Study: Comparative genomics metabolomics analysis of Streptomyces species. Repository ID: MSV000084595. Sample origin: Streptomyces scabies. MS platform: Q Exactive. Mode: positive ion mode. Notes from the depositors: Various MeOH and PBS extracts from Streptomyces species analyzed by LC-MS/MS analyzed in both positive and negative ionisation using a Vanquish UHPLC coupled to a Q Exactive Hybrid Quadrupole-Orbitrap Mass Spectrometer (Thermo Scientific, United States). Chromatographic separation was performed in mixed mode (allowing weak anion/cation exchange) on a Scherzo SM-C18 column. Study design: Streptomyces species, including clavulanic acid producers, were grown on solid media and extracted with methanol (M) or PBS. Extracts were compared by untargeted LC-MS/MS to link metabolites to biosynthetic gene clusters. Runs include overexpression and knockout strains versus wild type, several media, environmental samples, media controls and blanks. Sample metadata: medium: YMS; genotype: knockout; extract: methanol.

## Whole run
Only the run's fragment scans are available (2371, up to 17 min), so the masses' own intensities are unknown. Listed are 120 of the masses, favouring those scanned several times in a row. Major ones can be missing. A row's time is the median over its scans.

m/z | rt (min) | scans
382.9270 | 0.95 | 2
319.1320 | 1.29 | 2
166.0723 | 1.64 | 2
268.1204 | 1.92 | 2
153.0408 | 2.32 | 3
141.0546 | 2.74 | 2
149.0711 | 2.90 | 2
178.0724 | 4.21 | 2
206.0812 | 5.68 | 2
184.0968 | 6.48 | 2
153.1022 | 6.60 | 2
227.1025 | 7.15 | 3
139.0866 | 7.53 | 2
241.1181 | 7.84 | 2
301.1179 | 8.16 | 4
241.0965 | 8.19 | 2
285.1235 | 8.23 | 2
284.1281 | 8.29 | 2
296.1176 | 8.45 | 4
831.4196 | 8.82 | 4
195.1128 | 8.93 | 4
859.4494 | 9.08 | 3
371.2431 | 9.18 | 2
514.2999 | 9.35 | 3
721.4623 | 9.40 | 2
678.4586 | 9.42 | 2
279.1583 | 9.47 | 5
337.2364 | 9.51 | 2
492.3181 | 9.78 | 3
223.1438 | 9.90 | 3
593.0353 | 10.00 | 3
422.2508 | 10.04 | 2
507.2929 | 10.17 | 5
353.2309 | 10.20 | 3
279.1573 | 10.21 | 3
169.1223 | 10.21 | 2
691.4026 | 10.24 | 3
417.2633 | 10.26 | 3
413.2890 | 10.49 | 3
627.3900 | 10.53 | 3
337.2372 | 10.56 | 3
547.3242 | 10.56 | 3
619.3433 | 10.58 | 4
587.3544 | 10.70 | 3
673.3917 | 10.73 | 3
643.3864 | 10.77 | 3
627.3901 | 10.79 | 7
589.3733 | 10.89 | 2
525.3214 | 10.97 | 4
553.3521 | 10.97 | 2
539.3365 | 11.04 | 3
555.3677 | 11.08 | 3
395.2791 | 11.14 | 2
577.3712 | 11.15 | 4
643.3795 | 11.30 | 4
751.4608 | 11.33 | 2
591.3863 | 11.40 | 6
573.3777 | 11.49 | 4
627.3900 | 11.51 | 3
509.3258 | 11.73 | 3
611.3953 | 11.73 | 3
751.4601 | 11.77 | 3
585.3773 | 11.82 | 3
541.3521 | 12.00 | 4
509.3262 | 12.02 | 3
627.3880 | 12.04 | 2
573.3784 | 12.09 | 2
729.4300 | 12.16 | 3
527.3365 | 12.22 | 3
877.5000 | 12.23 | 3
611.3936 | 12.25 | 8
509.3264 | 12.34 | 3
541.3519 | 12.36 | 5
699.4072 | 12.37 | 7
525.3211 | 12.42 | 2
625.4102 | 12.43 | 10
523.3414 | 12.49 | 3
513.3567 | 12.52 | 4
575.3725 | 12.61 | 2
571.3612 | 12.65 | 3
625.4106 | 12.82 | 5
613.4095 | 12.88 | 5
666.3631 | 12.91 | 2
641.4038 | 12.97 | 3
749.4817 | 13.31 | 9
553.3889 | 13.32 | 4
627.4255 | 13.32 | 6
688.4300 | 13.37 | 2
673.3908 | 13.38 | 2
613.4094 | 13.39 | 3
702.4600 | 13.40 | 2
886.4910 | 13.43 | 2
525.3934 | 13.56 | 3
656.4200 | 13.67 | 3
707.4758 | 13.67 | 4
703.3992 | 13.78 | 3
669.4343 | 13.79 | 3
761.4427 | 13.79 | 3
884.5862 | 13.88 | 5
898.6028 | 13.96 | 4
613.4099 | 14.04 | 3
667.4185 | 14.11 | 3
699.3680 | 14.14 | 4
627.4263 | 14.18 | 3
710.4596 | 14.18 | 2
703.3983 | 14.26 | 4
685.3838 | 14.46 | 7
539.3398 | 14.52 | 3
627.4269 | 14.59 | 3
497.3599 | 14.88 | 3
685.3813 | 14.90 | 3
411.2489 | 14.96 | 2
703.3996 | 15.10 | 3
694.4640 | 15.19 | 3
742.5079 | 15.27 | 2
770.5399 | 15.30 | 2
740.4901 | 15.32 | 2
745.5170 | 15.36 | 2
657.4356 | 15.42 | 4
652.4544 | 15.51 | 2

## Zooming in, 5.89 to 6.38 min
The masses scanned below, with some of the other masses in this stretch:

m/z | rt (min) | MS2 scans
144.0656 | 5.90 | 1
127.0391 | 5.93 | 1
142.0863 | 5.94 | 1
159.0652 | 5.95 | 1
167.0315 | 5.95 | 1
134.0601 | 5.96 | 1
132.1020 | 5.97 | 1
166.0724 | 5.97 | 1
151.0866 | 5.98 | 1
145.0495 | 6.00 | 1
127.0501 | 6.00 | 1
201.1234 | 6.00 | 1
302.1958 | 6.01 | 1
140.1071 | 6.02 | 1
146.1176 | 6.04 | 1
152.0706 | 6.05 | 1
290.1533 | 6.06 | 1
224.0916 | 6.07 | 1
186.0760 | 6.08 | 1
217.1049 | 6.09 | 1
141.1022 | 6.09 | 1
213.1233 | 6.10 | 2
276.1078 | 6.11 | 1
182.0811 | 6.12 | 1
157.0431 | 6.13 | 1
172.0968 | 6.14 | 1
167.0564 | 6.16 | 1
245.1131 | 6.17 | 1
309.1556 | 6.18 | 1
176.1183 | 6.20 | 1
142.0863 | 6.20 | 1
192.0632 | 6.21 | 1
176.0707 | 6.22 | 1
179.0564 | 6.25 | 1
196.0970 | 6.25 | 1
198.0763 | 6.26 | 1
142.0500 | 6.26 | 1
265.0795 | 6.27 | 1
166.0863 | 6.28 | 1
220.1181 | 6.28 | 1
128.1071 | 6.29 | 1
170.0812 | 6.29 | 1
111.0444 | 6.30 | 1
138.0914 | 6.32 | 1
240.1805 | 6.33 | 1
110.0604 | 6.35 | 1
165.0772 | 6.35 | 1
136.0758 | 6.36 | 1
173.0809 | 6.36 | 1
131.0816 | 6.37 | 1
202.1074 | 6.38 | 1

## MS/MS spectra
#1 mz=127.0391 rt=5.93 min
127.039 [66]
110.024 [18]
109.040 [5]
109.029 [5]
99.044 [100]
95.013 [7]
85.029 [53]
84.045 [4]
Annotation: Ion formula C6H7O3+; adduct and structure open. Estimated probability 1.00.
Annotated peaks:
  127.039 C6H7O3+ (precursor)
  109.029 C6H5O2+ (H2O lost)
  99.044 C5H7O2+ (CO lost)
  95.013 C5H3O2+ (CH4O lost)
  85.029 C4H5O2+ (C2H2O lost)

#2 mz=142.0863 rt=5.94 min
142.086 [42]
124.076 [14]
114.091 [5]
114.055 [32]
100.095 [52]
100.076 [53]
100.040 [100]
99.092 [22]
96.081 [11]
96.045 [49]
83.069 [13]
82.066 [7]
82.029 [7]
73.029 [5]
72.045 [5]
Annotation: Ion formula C7H12NO2+; adduct and structure open. Estimated probability 1.00.
Annotated peaks:
  142.086 C7H12NO2+ (precursor)
  124.076 C7H10NO+ (H2O lost)
  114.091 C6H12NO+ (CO lost)
  114.055 C5H8NO2+ (C2H4 lost)
  100.076 C5H10NO+ (C2H2O lost)
  100.040 C4H6NO2+ (C3H6 lost)
  96.081 C6H10N+ (CH2O2 lost)
  96.045 C5H6NO+ (C2H6O lost)
  82.066 C5H8N+ (C2H4O2 lost)
  82.029 C4H4NO+ (C3H8O lost)
  73.029 C3H5O2+ (C4H7N lost)
  72.045 C3H6NO+ (C4H6O lost)

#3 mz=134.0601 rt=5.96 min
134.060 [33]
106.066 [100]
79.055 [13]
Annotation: Ion formula C8H8NO+; adduct and structure open. Estimated probability 1.00.
Annotated peaks:
  134.060 C8H8NO+ (precursor)
  106.066 C7H8N+ (CO lost)
  79.055 C6H7+ (C2HNO lost)

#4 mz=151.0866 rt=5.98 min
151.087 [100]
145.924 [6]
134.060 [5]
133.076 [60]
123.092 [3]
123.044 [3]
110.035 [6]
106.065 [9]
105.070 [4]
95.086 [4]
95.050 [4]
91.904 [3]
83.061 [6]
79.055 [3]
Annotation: C8H11N2O+; most likely C8H10N2O as [M+H]+. No structure assigned. Estimated probability 0.74.
Annotated peaks:
  151.087 C8H11N2O+ (precursor)
  134.060 C8H8NO+ (NH3 lost)
  133.076 C8H9N2+ (H2O lost)
  123.092 C7H11N2+ (CO lost)
  106.065 C7H8N+ (CH3NO lost)
  95.086 C7H11+ (CN2O lost)
  95.050 C6H7O+ (C2H4N2 lost)
  83.061 C4H7N2+ (C4H4O lost)
  79.055 C6H7+ (C2H4N2O lost)

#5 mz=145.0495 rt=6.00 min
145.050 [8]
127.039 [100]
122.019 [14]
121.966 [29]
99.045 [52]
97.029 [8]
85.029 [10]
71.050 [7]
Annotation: Ion formula C6H9O4+; adduct and structure open. Estimated probability 1.00.
Annotated peaks:
  145.050 C6H9O4+ (precursor)
  127.039 C6H7O3+ (H2O lost)
  99.045 C5H7O2+ (CH2O2 lost)
  97.029 C5H5O2+ (CH4O2 lost)
  85.029 C4H5O2+ (C2H4O2 lost)
  71.050 C4H7O+ (C2H2O3 lost)

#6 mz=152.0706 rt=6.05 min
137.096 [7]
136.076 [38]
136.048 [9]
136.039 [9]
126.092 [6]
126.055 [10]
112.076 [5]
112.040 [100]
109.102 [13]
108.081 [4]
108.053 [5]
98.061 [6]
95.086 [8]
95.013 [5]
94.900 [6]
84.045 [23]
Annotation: Ion formula C8H10NO2+; adduct and structure open. Estimated probability 0.99.
Annotated peaks:
  136.039 C7H6NO2+ (CH4 lost)
  126.055 C6H8NO2+ (C2H2 lost)
  112.040 C5H6NO2+ (C3H4 lost)
  108.081 C7H10N+ (CO2 lost)
  98.061 C5H8NO+ (C3H2O lost)
  95.013 C5H3O2+ (C3H7N lost)
  84.045 C4H6NO+ (C4H4O lost)

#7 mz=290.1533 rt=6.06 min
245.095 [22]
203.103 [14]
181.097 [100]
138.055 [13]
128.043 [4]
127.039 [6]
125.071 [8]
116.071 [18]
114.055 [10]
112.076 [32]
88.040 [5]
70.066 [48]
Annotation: Low-mass fragments fit 127.039 C6H7O3+, 125.071 C6H9N2O+, 116.071 C5H10NO2+, 114.055 C5H8NO2+, 112.076 C6H10NO+.

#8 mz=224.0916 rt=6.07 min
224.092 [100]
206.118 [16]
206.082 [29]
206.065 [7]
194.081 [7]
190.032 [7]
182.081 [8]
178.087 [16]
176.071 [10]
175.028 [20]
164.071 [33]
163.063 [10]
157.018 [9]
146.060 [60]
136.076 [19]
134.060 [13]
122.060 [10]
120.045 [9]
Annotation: Ion formula C11H14NO4+; adduct and structure open. Estimated probability 0.99.
Annotated peaks:
  224.092 C11H14NO4+ (precursor)
  206.082 C11H12NO3+ (H2O lost)
  194.081 C10H12NO3+ (CH2O lost)
  182.081 C9H12NO3+ (C2H2O lost)
  178.087 C10H12NO2+ (CH2O2 lost)
  176.071 C10H10NO2+ (CH4O2 lost)
  164.071 C9H10NO2+ (C2H4O2 lost)
  163.063 C9H9NO2+•
  146.060 C9H8NO+ (C2H6O3 lost)
  136.076 C8H10NO+ (C3H4O3 lost)
  134.060 C8H8NO+ (C3H6O3 lost)
  122.060 C7H8NO+
  120.045 C7H6NO+

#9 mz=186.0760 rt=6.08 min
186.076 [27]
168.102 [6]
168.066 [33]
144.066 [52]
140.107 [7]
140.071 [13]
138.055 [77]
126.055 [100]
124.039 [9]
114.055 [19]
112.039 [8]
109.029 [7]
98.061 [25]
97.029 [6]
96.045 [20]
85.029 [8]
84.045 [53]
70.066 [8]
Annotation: Ion formula C8H12NO4+; adduct and structure open. Estimated probability 1.00.
Annotated peaks:
  186.076 C8H12NO4+ (precursor)
  168.066 C8H10NO3+ (H2O lost)
  144.066 C6H10NO3+ (C2H2O lost)
  140.071 C7H10NO2+ (CH2O2 lost)
  138.055 C7H8NO2+ (CH4O2 lost)
  126.055 C6H8NO2+ (C2H4O2 lost)
  124.039 C6H6NO2+ (C2H6O2 lost)
  114.055 C5H8NO2+ (C3H4O2 lost)
  112.039 C5H6NO2+ (C3H6O2 lost)
  109.029 C6H5O2+ (C2H7NO2 lost)
  98.061 C5H8NO+ (C3H4O3 lost)
  97.029 C5H5O2+ (C3H7NO2 lost)
  96.045 C5H6NO+ (C3H6O3 lost)
  85.029 C4H5O2+
  84.045 C4H6NO+
  70.066 C4H8N+

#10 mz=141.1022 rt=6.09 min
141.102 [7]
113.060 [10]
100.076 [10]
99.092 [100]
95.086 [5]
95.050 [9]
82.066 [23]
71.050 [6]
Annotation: C7H13N2O+; most likely C7H12N2O as [M+H]+. No structure assigned. Estimated probability 0.87.
Annotated peaks:
  141.102 C7H13N2O+ (precursor)
  100.076 C5H10NO+ (C2H3N lost)
  99.092 C5H11N2+ (C2H2O lost)
  95.050 C6H7O+ (CH6N2 lost)
  82.066 C5H8N+ (C2H5NO lost)
  71.050 C4H7O+ (C3H6N2 lost)
Structure candidates for C7H12N2O [M+H]+, most likely first:
  N-(4-cyanobutyl)acetamide, CC(=O)NCCCCC#N: 0.45
  not listed: 0.55

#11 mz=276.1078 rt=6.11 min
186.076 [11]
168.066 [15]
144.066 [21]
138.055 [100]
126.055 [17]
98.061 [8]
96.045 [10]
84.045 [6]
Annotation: Ion formula C11H18NO7+; adduct and structure open. Estimated probability 1.00. Class: Organooxygen compounds.
Annotated peaks:
  186.076 C8H12NO4+ (C3H6O3 lost)
  168.066 C8H10NO3+
  144.066 C6H10NO3+
  138.055 C7H8NO2+
  126.055 C6H8NO2+
  98.061 C5H8NO+
  96.045 C5H6NO+
  84.045 C4H6NO+

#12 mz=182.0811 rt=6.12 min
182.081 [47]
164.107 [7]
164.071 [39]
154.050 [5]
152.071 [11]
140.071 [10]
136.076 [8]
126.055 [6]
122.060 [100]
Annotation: Ion formula C9H12NO3+; adduct and structure open. Estimated probability 0.99.
Annotated peaks:
  182.081 C9H12NO3+ (precursor)
  164.071 C9H10NO2+ (H2O lost)
  154.050 C7H8NO3+ (C2H4 lost)
  152.071 C8H10NO2+ (CH2O lost)
  140.071 C7H10NO2+ (C2H2O lost)
  136.076 C8H10NO+ (CH2O2 lost)
  126.055 C6H8NO2+ (C3H4O lost)
  122.060 C7H8NO+ (C2H4O2 lost)

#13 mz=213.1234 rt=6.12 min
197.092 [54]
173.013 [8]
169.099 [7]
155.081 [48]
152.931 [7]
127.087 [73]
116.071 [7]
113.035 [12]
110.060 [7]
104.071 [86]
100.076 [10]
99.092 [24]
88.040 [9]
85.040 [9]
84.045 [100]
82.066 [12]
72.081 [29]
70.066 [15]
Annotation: C10H17N2O3+; most likely C10H16N2O3 as [M+H]+. No structure assigned. Estimated probability 0.70. Class: Carboxylic acids and derivatives. This scan alone may not settle the call.
Annotated peaks:
  197.092 C9H13N2O3+ (CH4 lost)
  155.081 C7H11N2O2+ (C3H6O lost)
  127.087 C6H11N2O+ (C4H6O2 lost)
  116.071 C5H10NO2+ (C5H7NO lost)
  113.035 C4H5N2O2+
  110.060 C6H8NO+
  104.071 C4H10NO2+
  100.076 C5H10NO+
  99.092 C5H11N2+
  88.040 C3H6NO2+
  85.040 C3H5N2O+
  84.045 C4H6NO+
  82.066 C5H8N+
  72.081 C4H10N+
  70.066 C4H8N+
Structure candidates for C10H16N2O3 [M+H]+, most likely first:
  CC(C)C1NC(=O)C2C(O)CCN2C1=O: 0.16
  staphyloamide B, CC(C)C1NC(=O)C2(O)CCCN2C1=O: 0.10
  CC(C)C1NC(=O)C2CC(O)CN2C1=O: 0.09
  not listed: 0.65

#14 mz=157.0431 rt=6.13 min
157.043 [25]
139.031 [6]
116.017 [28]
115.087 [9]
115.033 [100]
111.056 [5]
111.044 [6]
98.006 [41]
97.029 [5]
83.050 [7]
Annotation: C6H9N2OS+; most likely C6H8N2OS as [M+H]+. No structure assigned. Estimated probability 0.95.
Annotated peaks:
  157.043 C6H9N2OS+ (precursor)
  116.017 C4H6NOS+ (C2H3N lost)
  115.033 C4H7N2S+ (C2H2O lost)
  111.056 C5H7N2O+ (CH2S lost)
  98.006 C4H4NS+ (C2H5NO lost)
  83.050 C5H7O+ (CH2N2S lost)
Structure candidates for C6H8N2OS [M+H]+, most likely first:
  N1-(4-methyl-1,3-thiazol-2-yl)acetamide, CC(=O)Nc1nc(C)cs1: 0.27
  N-(5-methyl-1,3-thiazol-4-yl)acetamide, CC(=O)Nc1ncsc1C: 0.05
  not listed: 0.68

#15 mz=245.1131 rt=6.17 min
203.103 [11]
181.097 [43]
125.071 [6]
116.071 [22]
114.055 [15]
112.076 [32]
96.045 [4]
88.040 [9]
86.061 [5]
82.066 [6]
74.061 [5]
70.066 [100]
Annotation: C10H17N2O5+; most likely C10H16N2O5 as [M+H]+. No structure assigned. Estimated probability 0.98. Class: Carboxylic acids and derivatives.
Annotated peaks:
  203.103 C8H15N2O4+ (C2H2O lost)
  181.097 C9H13N2O2+ (CH2O2 + H2O lost)
  125.071 C6H9N2O+
  116.071 C5H10NO2+
  114.055 C5H8NO2+
  112.076 C6H10NO+
  96.045 C5H6NO+
  88.040 C3H6NO2+
  86.061 C4H8NO+
  82.066 C5H8N+
  74.061 C3H8NO+
  70.066 C4H8N+
Structure candidates for C10H16N2O5 [M+H]+, most likely first:
  CC(=O)N1CCCC1C(=O)NC(CO)C(=O)O (in silico): 0.09
  Prolylglutamic acid, O=C(O)CCC(NC(=O)C1CCCN1)C(=O)O: 0.03
  not listed: 0.88

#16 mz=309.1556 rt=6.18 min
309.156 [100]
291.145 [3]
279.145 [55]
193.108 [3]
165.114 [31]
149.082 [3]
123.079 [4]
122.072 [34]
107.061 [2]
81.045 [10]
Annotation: Tentative composition C14H21N4O4+. Estimated probability 0.61.
Annotated peaks:
  309.156 C14H21N4O4+ (precursor)
  291.145 C14H19N4O3+ (H2O lost)
  279.145 C13H19N4O3+ (CH2O lost)
  193.108 C9H13N4O+
  165.114 C8H13N4+
  122.072 C6H8N3+
  107.061 C6H7N2+
  81.045 C4H5N2+

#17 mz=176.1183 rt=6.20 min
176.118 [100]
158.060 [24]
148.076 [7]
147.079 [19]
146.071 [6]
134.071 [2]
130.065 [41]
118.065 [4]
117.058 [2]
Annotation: C10H14N3+; most likely C10H13N3 as [M+H]+. No structure assigned. Estimated probability 0.75.
Annotated peaks:
  176.118 C10H14N3+ (precursor)
  147.079 C8H9N3+•
  146.071 C8H8N3+ (C2H6 lost)
  134.071 C7H8N3+ (C3H6 lost)
  130.065 C9H8N+ (CH6N2 lost)
  118.065 C8H8N+ (C2H6N2 lost)

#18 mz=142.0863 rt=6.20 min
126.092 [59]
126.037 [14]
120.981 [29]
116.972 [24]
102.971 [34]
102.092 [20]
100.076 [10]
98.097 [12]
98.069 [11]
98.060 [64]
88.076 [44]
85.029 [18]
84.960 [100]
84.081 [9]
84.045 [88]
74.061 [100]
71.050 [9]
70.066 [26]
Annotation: Ion formula C7H12NO2+; adduct and structure open. Estimated probability 0.94.
Annotated peaks:
  100.076 C5H10NO+ (C2H2O lost)
  98.097 C6H12N+ (CO2 lost)
  98.060 C5H8NO+ (C2H4O lost)
  88.076 C4H10NO+ (C3H2O lost)
  85.029 C4H5O2+ (C3H7N lost)
  84.081 C5H10N+ (C2H2O2 lost)
  84.045 C4H6NO+ (C3H6O lost)
  74.061 C3H8NO+ (C4H4O lost)
  71.050 C4H7O+ (C3H5NO lost)
  70.066 C4H8N+ (C3H4O2 lost)

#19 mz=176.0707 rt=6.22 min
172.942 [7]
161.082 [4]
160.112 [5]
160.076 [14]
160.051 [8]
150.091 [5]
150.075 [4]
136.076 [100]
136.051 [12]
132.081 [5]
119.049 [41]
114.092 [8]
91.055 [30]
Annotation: Ion formula C10H10NO2+; adduct and structure open. Estimated probability 0.98.
Annotated peaks:
  132.081 C9H10N+ (CO2 lost)
  119.049 C8H7O+ (C2H3NO lost)
  91.055 C7H7+ (C3H3NO2 lost)

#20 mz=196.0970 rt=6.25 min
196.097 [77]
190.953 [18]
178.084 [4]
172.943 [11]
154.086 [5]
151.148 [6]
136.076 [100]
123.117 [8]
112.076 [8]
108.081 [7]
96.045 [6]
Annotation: Ion formula C10H14NO3+; adduct and structure open. Estimated probability 0.98.
Annotated peaks:
  196.097 C10H14NO3+ (precursor)
  154.086 C8H12NO2+ (C2H2O lost)
  136.076 C8H10NO+ (C2H4O2 lost)
  112.076 C6H10NO+ (C4H4O2 lost)
  108.081 C7H10N+ (C3H4O3 lost)
  96.045 C5H6NO+

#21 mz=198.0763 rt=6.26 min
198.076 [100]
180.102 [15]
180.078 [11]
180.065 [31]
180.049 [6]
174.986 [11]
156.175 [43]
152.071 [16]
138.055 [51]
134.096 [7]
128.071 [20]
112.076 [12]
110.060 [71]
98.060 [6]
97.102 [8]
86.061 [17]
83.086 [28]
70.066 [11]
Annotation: Ion formula C9H12NO4+; adduct and structure open. Estimated probability 0.98.
Annotated peaks:
  198.076 C9H12NO4+ (precursor)
  180.065 C9H10NO3+ (H2O lost)
  152.071 C8H10NO2+ (CH2O2 lost)
  138.055 C7H8NO2+ (C2H4O2 lost)
  128.071 C6H10NO2+ (C3H2O2 lost)
  112.076 C6H10NO+ (C3H2O3 lost)
  110.060 C6H8NO+ (C3H4O3 lost)
  98.060 C5H8NO+
  86.061 C4H8NO+
  83.086 C6H11+
  70.066 C4H8N+

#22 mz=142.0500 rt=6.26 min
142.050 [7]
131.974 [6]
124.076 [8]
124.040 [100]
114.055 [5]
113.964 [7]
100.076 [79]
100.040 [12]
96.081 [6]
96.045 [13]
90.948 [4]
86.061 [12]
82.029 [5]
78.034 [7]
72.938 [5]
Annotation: C6H8NO3+; most likely C6H7NO3 as [M+H]+. No structure assigned. Estimated probability 0.91.
Annotated peaks:
  142.050 C6H8NO3+ (precursor)
  124.040 C6H6NO2+ (H2O lost)
  114.055 C5H8NO2+ (CO lost)
  100.040 C4H6NO2+ (C2H2O lost)
  96.045 C5H6NO+ (CH2O2 lost)
  86.061 C4H8NO+ (C2O2 lost)
  82.029 C4H4NO+ (C2H4O2 lost)
  78.034 C5H4N+ (CH2O2 + H2O lost)

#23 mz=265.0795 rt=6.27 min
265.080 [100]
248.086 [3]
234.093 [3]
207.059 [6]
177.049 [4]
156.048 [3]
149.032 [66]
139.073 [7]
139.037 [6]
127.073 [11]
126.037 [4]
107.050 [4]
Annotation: C10H14N2NaO5+; most likely C10H14N2O5 as [M+Na]+. No structure assigned. Estimated probability 0.97.
Annotated peaks:
  265.080 C10H14N2NaO5+ (precursor)
  177.049 C3H10N2NaO5+ (C7H4 lost)
  149.032 C5H6N2NaO2+
  139.073 C6H12NaO2+
  139.037 C5H8NaO3+
  107.050 C7H7O+
Structure candidates for C10H14N2O5 [M+Na]+, most likely first:
  Thymidine, Cc1cn(C2CC(O)C(CO)O2)c(=O)[nH]c1=O: 0.13
  not listed: 0.87

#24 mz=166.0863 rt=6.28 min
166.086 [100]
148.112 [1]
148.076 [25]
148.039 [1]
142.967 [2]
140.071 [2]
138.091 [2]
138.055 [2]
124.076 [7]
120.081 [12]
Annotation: C9H12NO2+; most likely C9H11NO2 as [M+H]+. No structure assigned. Estimated probability 0.93.
Annotated peaks:
  166.086 C9H12NO2+ (precursor)
  148.076 C9H10NO+ (H2O lost)
  140.071 C7H10NO2+ (C2H2 lost)
  138.091 C8H12NO+ (CO lost)
  138.055 C7H8NO2+ (C2H4 lost)
  124.076 C7H10NO+ (C2H2O lost)
  120.081 C8H10N+ (CH2O2 lost)

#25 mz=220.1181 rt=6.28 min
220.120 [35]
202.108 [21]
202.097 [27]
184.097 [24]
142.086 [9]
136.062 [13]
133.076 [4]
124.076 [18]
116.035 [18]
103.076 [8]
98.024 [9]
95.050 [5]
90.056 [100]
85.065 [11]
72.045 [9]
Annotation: C9H17NO5, seen as [M+H]+. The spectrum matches pantothenic acid, CC(C)(CO)C(O)C(=O)NCCC(=O)O (MSI level 2).
Annotated peaks:
  220.120 C9H18NO5+ (precursor)
  202.108 C9H16NO4+ (H2O lost)
  184.097 C9H14NO3+ (2 H2O lost)
  142.086 C7H12NO2+ (C2H6O3 lost)
  124.076 C7H10NO+
  116.035 C4H6NO3+
  103.076 C5H11O2+
  98.024 C4H4NO2+
  95.050 C6H7O+
  90.056 C3H8NO2+
  85.065 C5H9O+
  72.045 C3H6NO+

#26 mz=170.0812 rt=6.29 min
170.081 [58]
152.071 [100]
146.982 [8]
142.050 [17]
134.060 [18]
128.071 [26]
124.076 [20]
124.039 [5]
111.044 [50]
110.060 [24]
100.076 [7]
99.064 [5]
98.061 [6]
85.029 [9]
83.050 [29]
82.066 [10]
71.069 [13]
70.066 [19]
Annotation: Ion formula C8H12NO3+; adduct and structure open. Estimated probability 1.00.
Annotated peaks:
  170.081 C8H12NO3+ (precursor)
  152.071 C8H10NO2+ (H2O lost)
  142.050 C6H8NO3+ (C2H4 lost)
  134.060 C8H8NO+ (2 H2O lost)
  128.071 C6H10NO2+ (C2H2O lost)
  124.076 C7H10NO+ (CH2O2 lost)
  124.039 C6H6NO2+ (C2H6O lost)
  111.044 C6H7O2+ (C2H5NO lost)
  110.060 C6H8NO+ (C2H4O2 lost)
  100.076 C5H10NO+ (C3H2O2 lost)
  98.061 C5H8NO+ (C3H4O2 lost)
  85.029 C4H5O2+ (C4H7NO lost)
  83.050 C5H7O+ (C3H5NO2 lost)
  82.066 C5H8N+ (C3H4O3 lost)
  70.066 C4H8N+

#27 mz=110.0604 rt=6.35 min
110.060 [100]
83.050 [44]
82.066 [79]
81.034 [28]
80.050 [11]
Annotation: Ion formula C6H8NO+; adduct and structure open. Estimated probability 1.00.
Annotated peaks:
  110.060 C6H8NO+ (precursor)
  83.050 C5H7O+ (HCN lost)
  82.066 C5H8N+ (CO lost)
  81.034 C5H5O+ (CH3N lost)
  80.050 C5H6N+ (CH2O lost)

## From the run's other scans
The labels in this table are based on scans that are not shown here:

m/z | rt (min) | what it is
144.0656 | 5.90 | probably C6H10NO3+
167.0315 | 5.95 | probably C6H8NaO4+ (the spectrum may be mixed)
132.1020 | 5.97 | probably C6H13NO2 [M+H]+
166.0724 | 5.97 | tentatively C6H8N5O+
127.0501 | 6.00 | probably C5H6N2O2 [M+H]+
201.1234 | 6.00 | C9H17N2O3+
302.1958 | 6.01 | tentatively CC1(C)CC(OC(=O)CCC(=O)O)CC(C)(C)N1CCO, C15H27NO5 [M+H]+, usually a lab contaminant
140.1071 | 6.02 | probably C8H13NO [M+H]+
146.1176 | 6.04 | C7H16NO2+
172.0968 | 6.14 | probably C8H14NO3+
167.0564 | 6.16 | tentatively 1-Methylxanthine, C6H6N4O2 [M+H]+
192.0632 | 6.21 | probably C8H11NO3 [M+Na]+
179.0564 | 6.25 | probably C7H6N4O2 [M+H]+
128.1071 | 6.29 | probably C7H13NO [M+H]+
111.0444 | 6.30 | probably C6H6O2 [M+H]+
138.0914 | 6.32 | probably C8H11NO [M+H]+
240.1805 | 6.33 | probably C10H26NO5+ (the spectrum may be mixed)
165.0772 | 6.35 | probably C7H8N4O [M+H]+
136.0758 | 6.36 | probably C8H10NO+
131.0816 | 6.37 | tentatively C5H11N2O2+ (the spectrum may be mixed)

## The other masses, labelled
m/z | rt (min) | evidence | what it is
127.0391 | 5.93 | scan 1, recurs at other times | C6H7O3+ (perhaps background, or a peak's tail)
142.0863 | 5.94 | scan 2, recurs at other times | C7H12NO2+ (perhaps background, or a peak's tail)
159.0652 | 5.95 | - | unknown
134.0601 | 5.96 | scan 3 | C8H8NO+
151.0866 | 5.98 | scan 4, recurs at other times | probably C8H10N2O [M+H]+ (perhaps background, or a peak's tail)
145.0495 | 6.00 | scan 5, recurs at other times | C6H9O4+ (perhaps background, or a peak's tail)
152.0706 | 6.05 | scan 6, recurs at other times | C8H10NO2+ (perhaps background, or a peak's tail)
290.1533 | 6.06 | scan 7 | unknown
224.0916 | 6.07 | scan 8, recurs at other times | C11H14NO4+ (perhaps background, or a peak's tail)
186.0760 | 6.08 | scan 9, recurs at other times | C8H12NO4+ (perhaps background, or a peak's tail)
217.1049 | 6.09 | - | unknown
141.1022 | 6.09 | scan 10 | probably C7H12N2O [M+H]+
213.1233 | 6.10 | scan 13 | probably C10H16N2O3 [M+H]+
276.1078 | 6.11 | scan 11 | C11H18NO7+
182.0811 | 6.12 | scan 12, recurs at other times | C9H12NO3+ (perhaps background, or a peak's tail)
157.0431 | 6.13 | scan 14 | probably C6H8N2OS [M+H]+
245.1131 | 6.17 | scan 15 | probably C10H16N2O5 [M+H]+
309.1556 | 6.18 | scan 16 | tentatively C14H21N4O4+
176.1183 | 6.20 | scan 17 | probably C10H13N3 [M+H]+
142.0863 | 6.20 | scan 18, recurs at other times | C7H12NO2+ (perhaps background, or a peak's tail)
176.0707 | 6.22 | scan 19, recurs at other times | C10H10NO2+ (perhaps background, or a peak's tail)
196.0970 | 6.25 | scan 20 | C10H14NO3+
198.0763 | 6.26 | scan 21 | C9H12NO4+
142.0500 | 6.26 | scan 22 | probably C6H7NO3 [M+H]+
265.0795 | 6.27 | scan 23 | probably C10H14N2O5 [M+Na]+
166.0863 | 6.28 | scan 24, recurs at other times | probably C9H11NO2 [M+H]+ (perhaps background, or a peak's tail)
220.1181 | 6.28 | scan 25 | putatively pantothenic acid, C9H17NO5 [M+H]+
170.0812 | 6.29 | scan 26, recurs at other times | C8H12NO3+ (perhaps background, or a peak's tail)
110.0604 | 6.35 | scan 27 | C6H8NO+
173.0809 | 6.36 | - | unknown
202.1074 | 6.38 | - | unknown